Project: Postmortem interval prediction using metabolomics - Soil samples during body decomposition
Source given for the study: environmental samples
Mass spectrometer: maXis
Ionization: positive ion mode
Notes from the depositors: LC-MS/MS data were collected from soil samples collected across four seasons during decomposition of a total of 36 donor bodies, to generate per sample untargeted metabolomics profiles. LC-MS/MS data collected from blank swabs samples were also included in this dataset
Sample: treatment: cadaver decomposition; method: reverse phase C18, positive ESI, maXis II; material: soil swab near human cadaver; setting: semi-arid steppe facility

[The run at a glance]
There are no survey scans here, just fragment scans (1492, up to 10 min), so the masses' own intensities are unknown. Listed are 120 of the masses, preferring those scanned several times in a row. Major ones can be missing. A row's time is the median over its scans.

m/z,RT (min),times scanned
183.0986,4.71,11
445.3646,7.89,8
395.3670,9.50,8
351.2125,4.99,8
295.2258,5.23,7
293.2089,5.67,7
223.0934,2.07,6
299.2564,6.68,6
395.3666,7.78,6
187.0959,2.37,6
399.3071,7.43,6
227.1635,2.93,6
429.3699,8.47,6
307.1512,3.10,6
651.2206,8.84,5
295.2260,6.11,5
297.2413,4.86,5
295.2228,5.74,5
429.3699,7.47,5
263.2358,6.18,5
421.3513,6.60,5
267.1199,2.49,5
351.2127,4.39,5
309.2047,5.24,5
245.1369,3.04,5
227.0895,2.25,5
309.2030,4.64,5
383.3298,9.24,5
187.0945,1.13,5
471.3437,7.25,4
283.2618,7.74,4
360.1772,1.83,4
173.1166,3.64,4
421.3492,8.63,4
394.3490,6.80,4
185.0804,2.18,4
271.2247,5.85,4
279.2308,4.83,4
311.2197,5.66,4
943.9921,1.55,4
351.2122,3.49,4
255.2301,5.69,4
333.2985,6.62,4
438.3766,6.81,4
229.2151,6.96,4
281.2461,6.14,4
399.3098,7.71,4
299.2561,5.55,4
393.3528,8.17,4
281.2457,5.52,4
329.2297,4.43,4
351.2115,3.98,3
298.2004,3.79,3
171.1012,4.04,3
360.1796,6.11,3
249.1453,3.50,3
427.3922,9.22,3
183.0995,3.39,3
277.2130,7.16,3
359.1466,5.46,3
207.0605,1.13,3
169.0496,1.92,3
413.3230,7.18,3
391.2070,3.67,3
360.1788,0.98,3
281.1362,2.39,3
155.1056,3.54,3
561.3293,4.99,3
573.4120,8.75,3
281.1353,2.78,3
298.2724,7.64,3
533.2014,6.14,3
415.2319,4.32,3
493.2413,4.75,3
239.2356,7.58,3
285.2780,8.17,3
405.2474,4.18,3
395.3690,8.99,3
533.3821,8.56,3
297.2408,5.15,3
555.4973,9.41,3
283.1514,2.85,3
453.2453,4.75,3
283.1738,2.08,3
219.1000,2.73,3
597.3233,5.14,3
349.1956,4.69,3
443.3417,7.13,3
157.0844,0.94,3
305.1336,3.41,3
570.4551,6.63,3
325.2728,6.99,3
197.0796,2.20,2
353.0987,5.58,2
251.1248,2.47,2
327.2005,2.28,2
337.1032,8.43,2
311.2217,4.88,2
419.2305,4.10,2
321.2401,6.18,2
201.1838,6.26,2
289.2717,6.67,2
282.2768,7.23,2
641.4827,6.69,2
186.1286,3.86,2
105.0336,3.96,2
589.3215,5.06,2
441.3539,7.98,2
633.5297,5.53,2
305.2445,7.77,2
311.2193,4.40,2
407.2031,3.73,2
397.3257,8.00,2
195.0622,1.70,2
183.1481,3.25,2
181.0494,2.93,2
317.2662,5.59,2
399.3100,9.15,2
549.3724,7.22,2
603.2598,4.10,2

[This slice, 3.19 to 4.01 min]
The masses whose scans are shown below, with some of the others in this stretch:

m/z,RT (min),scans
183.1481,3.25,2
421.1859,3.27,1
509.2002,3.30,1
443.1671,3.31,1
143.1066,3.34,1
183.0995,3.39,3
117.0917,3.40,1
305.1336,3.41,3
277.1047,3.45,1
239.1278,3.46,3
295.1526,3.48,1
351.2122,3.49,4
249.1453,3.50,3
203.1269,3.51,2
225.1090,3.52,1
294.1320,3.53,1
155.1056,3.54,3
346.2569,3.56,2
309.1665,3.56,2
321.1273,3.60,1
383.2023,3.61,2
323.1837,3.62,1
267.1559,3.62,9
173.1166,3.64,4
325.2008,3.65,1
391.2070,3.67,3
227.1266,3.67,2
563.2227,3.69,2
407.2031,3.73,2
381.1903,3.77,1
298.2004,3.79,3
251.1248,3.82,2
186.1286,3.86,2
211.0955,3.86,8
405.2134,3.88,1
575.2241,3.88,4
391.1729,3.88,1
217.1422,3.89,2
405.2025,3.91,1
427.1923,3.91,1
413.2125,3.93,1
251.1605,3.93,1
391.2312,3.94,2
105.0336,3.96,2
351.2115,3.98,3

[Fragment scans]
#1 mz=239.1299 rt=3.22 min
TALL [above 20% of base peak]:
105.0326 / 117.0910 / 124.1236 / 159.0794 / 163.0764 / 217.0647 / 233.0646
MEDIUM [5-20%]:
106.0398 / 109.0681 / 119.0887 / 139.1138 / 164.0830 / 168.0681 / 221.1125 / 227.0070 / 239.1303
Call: Ion C13H19O4+, likely [M+H]+ of C13H18O4; structure open. This scan alone may not settle the call. (p = 0.75).
Peaks:
m/z 105.0326 C7H5O+
m/z 117.0910 C6H13O2+
m/z 159.0794 C11H11O+
m/z 163.0764 C10H11O2+ (C3H8O2 lost)
m/z 239.1303 C13H19O4+ (precursor)
Ranked candidates for C13H18O4 [M+H]+:
1-(2-hydroxypropoxy)propan-2-yl benzoate, CC(O)COCC(C)OC(=O)c1ccccc1, p=26%
3-(3-hydroxypropoxy)propyl benzoate, O=C(OCCCOCCCO)c1ccccc1, p=9%
2-(2-hydroxypropoxy)propyl benzoate, CC(O)COC(C)COC(=O)c1ccccc1, p=4%
1-(1-hydroxypropan-2-yloxy)propan-2-yl benzoate, CC(CO)OCC(C)OC(=O)c1ccccc1, p=4%
none of these, p=57%

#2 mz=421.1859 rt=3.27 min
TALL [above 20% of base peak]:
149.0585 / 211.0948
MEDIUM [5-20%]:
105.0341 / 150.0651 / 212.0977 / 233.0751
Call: The ion is C22H29O8+. (p = 1.00). Class: Benzene and substituted derivatives.
Peaks:
m/z 105.0341 C7H5O+
m/z 149.0585 C9H9O2+
m/z 211.0948 C11H15O4+

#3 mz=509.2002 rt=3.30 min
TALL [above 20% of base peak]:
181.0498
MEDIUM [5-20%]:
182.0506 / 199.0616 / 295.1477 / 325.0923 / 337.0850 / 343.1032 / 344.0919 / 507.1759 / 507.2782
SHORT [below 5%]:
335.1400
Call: Ion formula probably C25H33O11+. (p = 0.57).
Peaks:
m/z 181.0498 C9H9O4+
m/z 199.0616 C9H11O5+
m/z 295.1477 C23H19+
m/z 325.0923 C15H17O8+
m/z 343.1032 C15H19O9+

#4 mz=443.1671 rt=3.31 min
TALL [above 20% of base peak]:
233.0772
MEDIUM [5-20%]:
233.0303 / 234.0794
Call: Ion formula probably C22H28NaO8+. This scan alone may not settle the call. (p = 0.86).
Peaks:
m/z 233.0303 C8H9O8+
m/z 233.0772 C11H14NaO4+

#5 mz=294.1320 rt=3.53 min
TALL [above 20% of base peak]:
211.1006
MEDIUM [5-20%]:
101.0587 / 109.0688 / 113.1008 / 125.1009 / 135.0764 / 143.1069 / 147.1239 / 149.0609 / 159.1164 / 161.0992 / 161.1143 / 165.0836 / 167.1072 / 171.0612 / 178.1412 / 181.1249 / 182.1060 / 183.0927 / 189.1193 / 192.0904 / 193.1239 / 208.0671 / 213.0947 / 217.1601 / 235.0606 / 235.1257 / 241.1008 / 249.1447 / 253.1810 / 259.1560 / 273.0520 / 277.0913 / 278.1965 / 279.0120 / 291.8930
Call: Losses from the precursor: C3H9N to 235.0606. By mass alone: 147.1239 C5H15N4O+. No formula scored well. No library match.

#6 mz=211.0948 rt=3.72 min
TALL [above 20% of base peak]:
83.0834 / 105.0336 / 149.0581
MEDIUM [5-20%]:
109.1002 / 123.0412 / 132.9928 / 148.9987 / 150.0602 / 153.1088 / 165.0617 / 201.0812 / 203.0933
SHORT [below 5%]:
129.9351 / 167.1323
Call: Likely 2-(2-Hydroxyethoxy)ethyl benzoate, O=C(OCCOCCO)c1ccccc1 (C11H14O4, [M+H]+). (p = 0.70). Class: Benzene and substituted derivatives. This scan alone may not settle the call.
Peaks:
m/z 105.0336 C7H5O+ benzoyl
m/z 109.1002 C8H13+
m/z 149.0581 C9H9O2+ (*CCOC(=O)c1ccccc1)
Ranked candidates for C11H14O4 [M+H]+:
2-(2-Hydroxyethoxy)ethyl benzoate, O=C(OCCOCCO)c1ccccc1, p=70%
none of these, p=30%

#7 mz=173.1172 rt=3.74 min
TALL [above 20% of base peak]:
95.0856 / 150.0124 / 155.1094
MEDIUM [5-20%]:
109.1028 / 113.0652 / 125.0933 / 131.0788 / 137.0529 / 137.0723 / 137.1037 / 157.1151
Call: The ion is C9H17O3+. This scan alone may not settle the call.

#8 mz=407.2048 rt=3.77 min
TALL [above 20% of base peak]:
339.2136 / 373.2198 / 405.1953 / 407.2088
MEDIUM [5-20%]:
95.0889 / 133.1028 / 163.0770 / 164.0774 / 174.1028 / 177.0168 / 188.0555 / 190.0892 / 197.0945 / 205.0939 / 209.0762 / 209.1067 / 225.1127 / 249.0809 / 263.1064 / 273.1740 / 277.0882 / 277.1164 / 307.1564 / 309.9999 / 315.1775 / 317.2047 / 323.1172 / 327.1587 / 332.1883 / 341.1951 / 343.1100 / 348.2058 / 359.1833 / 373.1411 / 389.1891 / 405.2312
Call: Losses from the precursor: H2S to 373.2198. No formula scored well. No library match.

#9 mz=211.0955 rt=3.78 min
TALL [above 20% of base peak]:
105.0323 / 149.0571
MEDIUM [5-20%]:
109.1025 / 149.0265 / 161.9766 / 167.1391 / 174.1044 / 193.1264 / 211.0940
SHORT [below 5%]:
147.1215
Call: The ion is C11H15O4+. This scan alone may not settle the call. Much of the strong signal is not assigned to this ion.

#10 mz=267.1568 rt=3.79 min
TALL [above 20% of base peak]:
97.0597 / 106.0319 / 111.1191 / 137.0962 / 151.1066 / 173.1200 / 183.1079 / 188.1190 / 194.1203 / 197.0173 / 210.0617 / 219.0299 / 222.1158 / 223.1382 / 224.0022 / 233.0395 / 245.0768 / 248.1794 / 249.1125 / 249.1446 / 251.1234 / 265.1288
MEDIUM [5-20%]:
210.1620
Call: Ion formula probably C15H23O4+. This scan alone may not settle the call. Much of the strong signal is not assigned to this ion.

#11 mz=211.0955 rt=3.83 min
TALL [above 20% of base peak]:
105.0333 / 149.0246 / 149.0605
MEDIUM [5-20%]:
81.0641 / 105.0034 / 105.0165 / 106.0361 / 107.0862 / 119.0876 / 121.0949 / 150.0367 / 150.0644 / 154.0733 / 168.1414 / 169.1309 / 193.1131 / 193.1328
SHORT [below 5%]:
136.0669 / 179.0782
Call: Likely 2-(2-Hydroxyethoxy)ethyl benzoate, O=C(OCCOCCO)c1ccccc1 (C11H14O4, [M+H]+). (p = 0.71). Class: Benzene and substituted derivatives. This scan alone may not settle the call.
Peaks:
m/z 105.0165 C3H5O4+
m/z 105.0333 C7H5O+ benzoyl
m/z 107.0862 C8H11+
m/z 149.0246 C8H5O3+
m/z 149.0605 C9H9O2+ (*CCOC(=O)c1ccccc1)
Ranked candidates for C11H14O4 [M+H]+:
2-(2-Hydroxyethoxy)ethyl benzoate, O=C(OCCOCCO)c1ccccc1, p=71%
none of these, p=29%

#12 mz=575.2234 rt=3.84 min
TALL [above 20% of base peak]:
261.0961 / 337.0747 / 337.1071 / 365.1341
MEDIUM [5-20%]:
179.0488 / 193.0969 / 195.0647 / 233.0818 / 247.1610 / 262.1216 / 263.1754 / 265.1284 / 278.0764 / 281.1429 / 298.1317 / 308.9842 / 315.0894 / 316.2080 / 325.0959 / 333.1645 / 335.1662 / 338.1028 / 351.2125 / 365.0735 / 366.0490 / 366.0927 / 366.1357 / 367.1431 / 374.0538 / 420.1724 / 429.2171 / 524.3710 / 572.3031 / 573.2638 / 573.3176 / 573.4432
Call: Ion C31H36NaO9+, likely [M+Na]+ of C31H36O9; structure open. This scan alone may not settle the call. (p = 0.74).
Peaks:
m/z 233.0818 C13H13O4+
m/z 265.1284 C11H21O7+
m/z 315.0894 C17H15O6+

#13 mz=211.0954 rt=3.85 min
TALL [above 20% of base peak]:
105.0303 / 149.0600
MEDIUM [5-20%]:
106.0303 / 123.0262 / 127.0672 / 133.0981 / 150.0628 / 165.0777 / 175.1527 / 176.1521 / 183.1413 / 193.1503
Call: The ion is C11H15O4+. This scan alone may not settle the call.

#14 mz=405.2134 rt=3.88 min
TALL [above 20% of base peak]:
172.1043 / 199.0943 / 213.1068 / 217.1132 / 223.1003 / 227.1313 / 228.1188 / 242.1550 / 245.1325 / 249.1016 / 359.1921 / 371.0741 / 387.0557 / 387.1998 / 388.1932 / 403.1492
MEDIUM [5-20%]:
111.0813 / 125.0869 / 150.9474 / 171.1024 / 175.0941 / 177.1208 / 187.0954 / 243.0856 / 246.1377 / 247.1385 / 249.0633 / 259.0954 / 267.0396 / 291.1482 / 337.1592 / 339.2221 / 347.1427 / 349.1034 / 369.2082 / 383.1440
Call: Best formula C23H27F3N2O as [M+H]+; not identified further.
Peaks:
m/z 111.0813 C7H11O+
m/z 125.0869 C4H11F2N2+
m/z 175.0941 C9H13F2O+
m/z 177.1208 C8H15F2N2+
m/z 199.0943 C11H13F2O+
m/z 242.1550 C16H20NO+
m/z 245.1325 C16H18FO+
m/z 249.0633 C13H8F3N2+
m/z 259.0954 C16H13F2O+
m/z 339.2221 C22H28FN2+ (CF2O lost)
m/z 359.1921 C21H25F2N2O+ (C2H3F lost)
m/z 387.1998 C23H26F3N2+ (H2O lost)

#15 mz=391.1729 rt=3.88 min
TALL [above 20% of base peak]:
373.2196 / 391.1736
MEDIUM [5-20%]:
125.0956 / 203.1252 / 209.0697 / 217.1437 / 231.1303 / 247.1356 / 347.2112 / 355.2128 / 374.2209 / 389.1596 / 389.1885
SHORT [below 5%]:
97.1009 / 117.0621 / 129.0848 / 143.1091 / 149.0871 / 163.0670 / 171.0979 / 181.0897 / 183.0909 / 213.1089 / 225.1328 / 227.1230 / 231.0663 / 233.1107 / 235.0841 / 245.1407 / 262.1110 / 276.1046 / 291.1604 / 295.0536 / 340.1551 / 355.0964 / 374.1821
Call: By mass alone: 97.1009 C7H13+. No formula scored well. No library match.

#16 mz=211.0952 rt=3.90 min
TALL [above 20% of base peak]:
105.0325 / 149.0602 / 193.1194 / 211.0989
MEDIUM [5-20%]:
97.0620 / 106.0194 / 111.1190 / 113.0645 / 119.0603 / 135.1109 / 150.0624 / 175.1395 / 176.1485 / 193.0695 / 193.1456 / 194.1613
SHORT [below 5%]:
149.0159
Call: Likely 2-(2-Hydroxyethoxy)ethyl benzoate, O=C(OCCOCCO)c1ccccc1 (C11H14O4, [M+H]+). (p = 0.71). Class: Benzene and substituted derivatives. This scan alone may not settle the call.
Peaks:
m/z 105.0325 C7H5O+ benzoyl
m/z 149.0602 C9H9O2+ (*CCOC(=O)c1ccccc1)
m/z 211.0989 C11H15O4+ (precursor)
Ranked candidates for C11H14O4 [M+H]+:
2-(2-Hydroxyethoxy)ethyl benzoate, O=C(OCCOCCO)c1ccccc1, p=71%
none of these, p=29%

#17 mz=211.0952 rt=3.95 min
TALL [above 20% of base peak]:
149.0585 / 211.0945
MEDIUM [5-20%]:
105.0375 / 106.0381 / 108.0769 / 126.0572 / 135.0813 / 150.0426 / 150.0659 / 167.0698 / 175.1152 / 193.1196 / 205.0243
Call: Ion formula probably C11H15O4+. (p = 0.81).
Peaks:
m/z 135.0813 C9H11O+ (C2H4O3 lost)
m/z 149.0585 C9H9O2+ (C2H6O2 lost)
m/z 167.0698 C9H11O3+ (C2H4O lost)
m/z 211.0945 C11H15O4+ (precursor)
Ranked candidates for C11H14O4 [M+H]+:
2-(2-Hydroxyethoxy)ethyl benzoate, O=C(OCCOCCO)c1ccccc1, p=37%
none of these, p=63%

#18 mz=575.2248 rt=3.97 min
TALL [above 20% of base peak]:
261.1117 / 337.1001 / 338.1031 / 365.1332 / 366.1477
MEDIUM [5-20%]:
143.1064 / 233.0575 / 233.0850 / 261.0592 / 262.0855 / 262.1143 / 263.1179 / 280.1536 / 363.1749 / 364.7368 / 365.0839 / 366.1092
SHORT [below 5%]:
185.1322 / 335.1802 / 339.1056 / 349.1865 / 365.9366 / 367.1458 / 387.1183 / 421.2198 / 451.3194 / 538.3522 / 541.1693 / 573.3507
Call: Ion C31H36NaO9+, likely [M+Na]+ of C31H36O9; structure open. This scan alone may not settle the call. (p = 0.73).
Peaks:
m/z 143.1064 C8H15O2+
m/z 365.1332 C20H22NaO5+

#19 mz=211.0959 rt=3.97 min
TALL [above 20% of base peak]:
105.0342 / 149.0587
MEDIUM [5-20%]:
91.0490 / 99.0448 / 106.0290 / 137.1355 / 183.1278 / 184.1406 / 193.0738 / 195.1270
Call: Likely 2-(2-Hydroxyethoxy)ethyl benzoate, O=C(OCCOCCO)c1ccccc1 (C11H14O4, [M+H]+). (p = 0.73). Class: Benzene and substituted derivatives.
Peaks:
m/z 99.0448 C5H7O2+
m/z 105.0342 C7H5O+ benzoyl
m/z 149.0587 C9H9O2+ (*CCOC(=O)c1ccccc1)
Ranked candidates for C11H14O4 [M+H]+:
2-(2-Hydroxyethoxy)ethyl benzoate, O=C(OCCOCCO)c1ccccc1, p=73%
none of these, p=27%

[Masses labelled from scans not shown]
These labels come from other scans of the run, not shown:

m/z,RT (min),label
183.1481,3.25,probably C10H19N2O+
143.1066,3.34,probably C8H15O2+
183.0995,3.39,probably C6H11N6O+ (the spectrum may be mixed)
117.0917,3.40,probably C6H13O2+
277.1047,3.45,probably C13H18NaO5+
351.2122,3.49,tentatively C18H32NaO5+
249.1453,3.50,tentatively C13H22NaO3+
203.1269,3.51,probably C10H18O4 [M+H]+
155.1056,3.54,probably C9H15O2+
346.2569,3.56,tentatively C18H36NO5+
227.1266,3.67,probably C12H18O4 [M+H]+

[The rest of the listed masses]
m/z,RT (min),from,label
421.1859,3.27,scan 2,C22H29O8+
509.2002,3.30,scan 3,tentatively C25H33O11+
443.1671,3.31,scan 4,tentatively C22H28NaO8+
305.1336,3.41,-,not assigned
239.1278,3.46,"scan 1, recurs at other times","probably C13H18O4 [M+H]+ (perhaps background, or a peak's tail)"
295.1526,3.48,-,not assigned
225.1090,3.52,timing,probably [M+Na]+ of the molecule that gives 203.1269 (C10H18O4)
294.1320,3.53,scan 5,not assigned
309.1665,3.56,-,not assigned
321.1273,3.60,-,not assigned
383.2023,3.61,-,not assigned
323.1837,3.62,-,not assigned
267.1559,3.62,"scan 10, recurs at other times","tentatively C15H23O4+ (the spectrum may be mixed) (perhaps background, or a peak's tail)"
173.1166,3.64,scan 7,probably C9H17O3+
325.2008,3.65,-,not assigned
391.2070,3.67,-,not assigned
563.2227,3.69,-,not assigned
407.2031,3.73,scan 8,not assigned
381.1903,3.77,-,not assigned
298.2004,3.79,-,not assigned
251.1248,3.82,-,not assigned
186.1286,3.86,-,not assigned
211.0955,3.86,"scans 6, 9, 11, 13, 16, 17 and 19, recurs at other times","likely 2-(2-Hydroxyethoxy)ethyl benzoate, C11H14O4 [M+H]+, usually a lab contaminant (perhaps background, or a peak's tail)"
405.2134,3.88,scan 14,probably C23H27F3N2O [M+H]+
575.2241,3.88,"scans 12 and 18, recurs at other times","probably C31H36O9 [M+Na]+ (perhaps background, or a peak's tail)"
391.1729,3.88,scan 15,not assigned
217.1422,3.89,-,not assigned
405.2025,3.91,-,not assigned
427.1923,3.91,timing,probably [M+Na]+ of the molecule that gives 405.2134 (C23H27F3N2O)
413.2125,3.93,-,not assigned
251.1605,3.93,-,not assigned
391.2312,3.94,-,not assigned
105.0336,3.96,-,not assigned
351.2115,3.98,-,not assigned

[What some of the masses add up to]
- At 3.51 min, 2 masses probably come from one molecule, C10H18O4: 203.1269 [M+H]+ and 225.1090 [M+Na]+.
- At 3.88 min, 2 masses probably come from one molecule, C23H27F3N2O: 405.2134 [M+H]+ and 427.1923 [M+Na]+.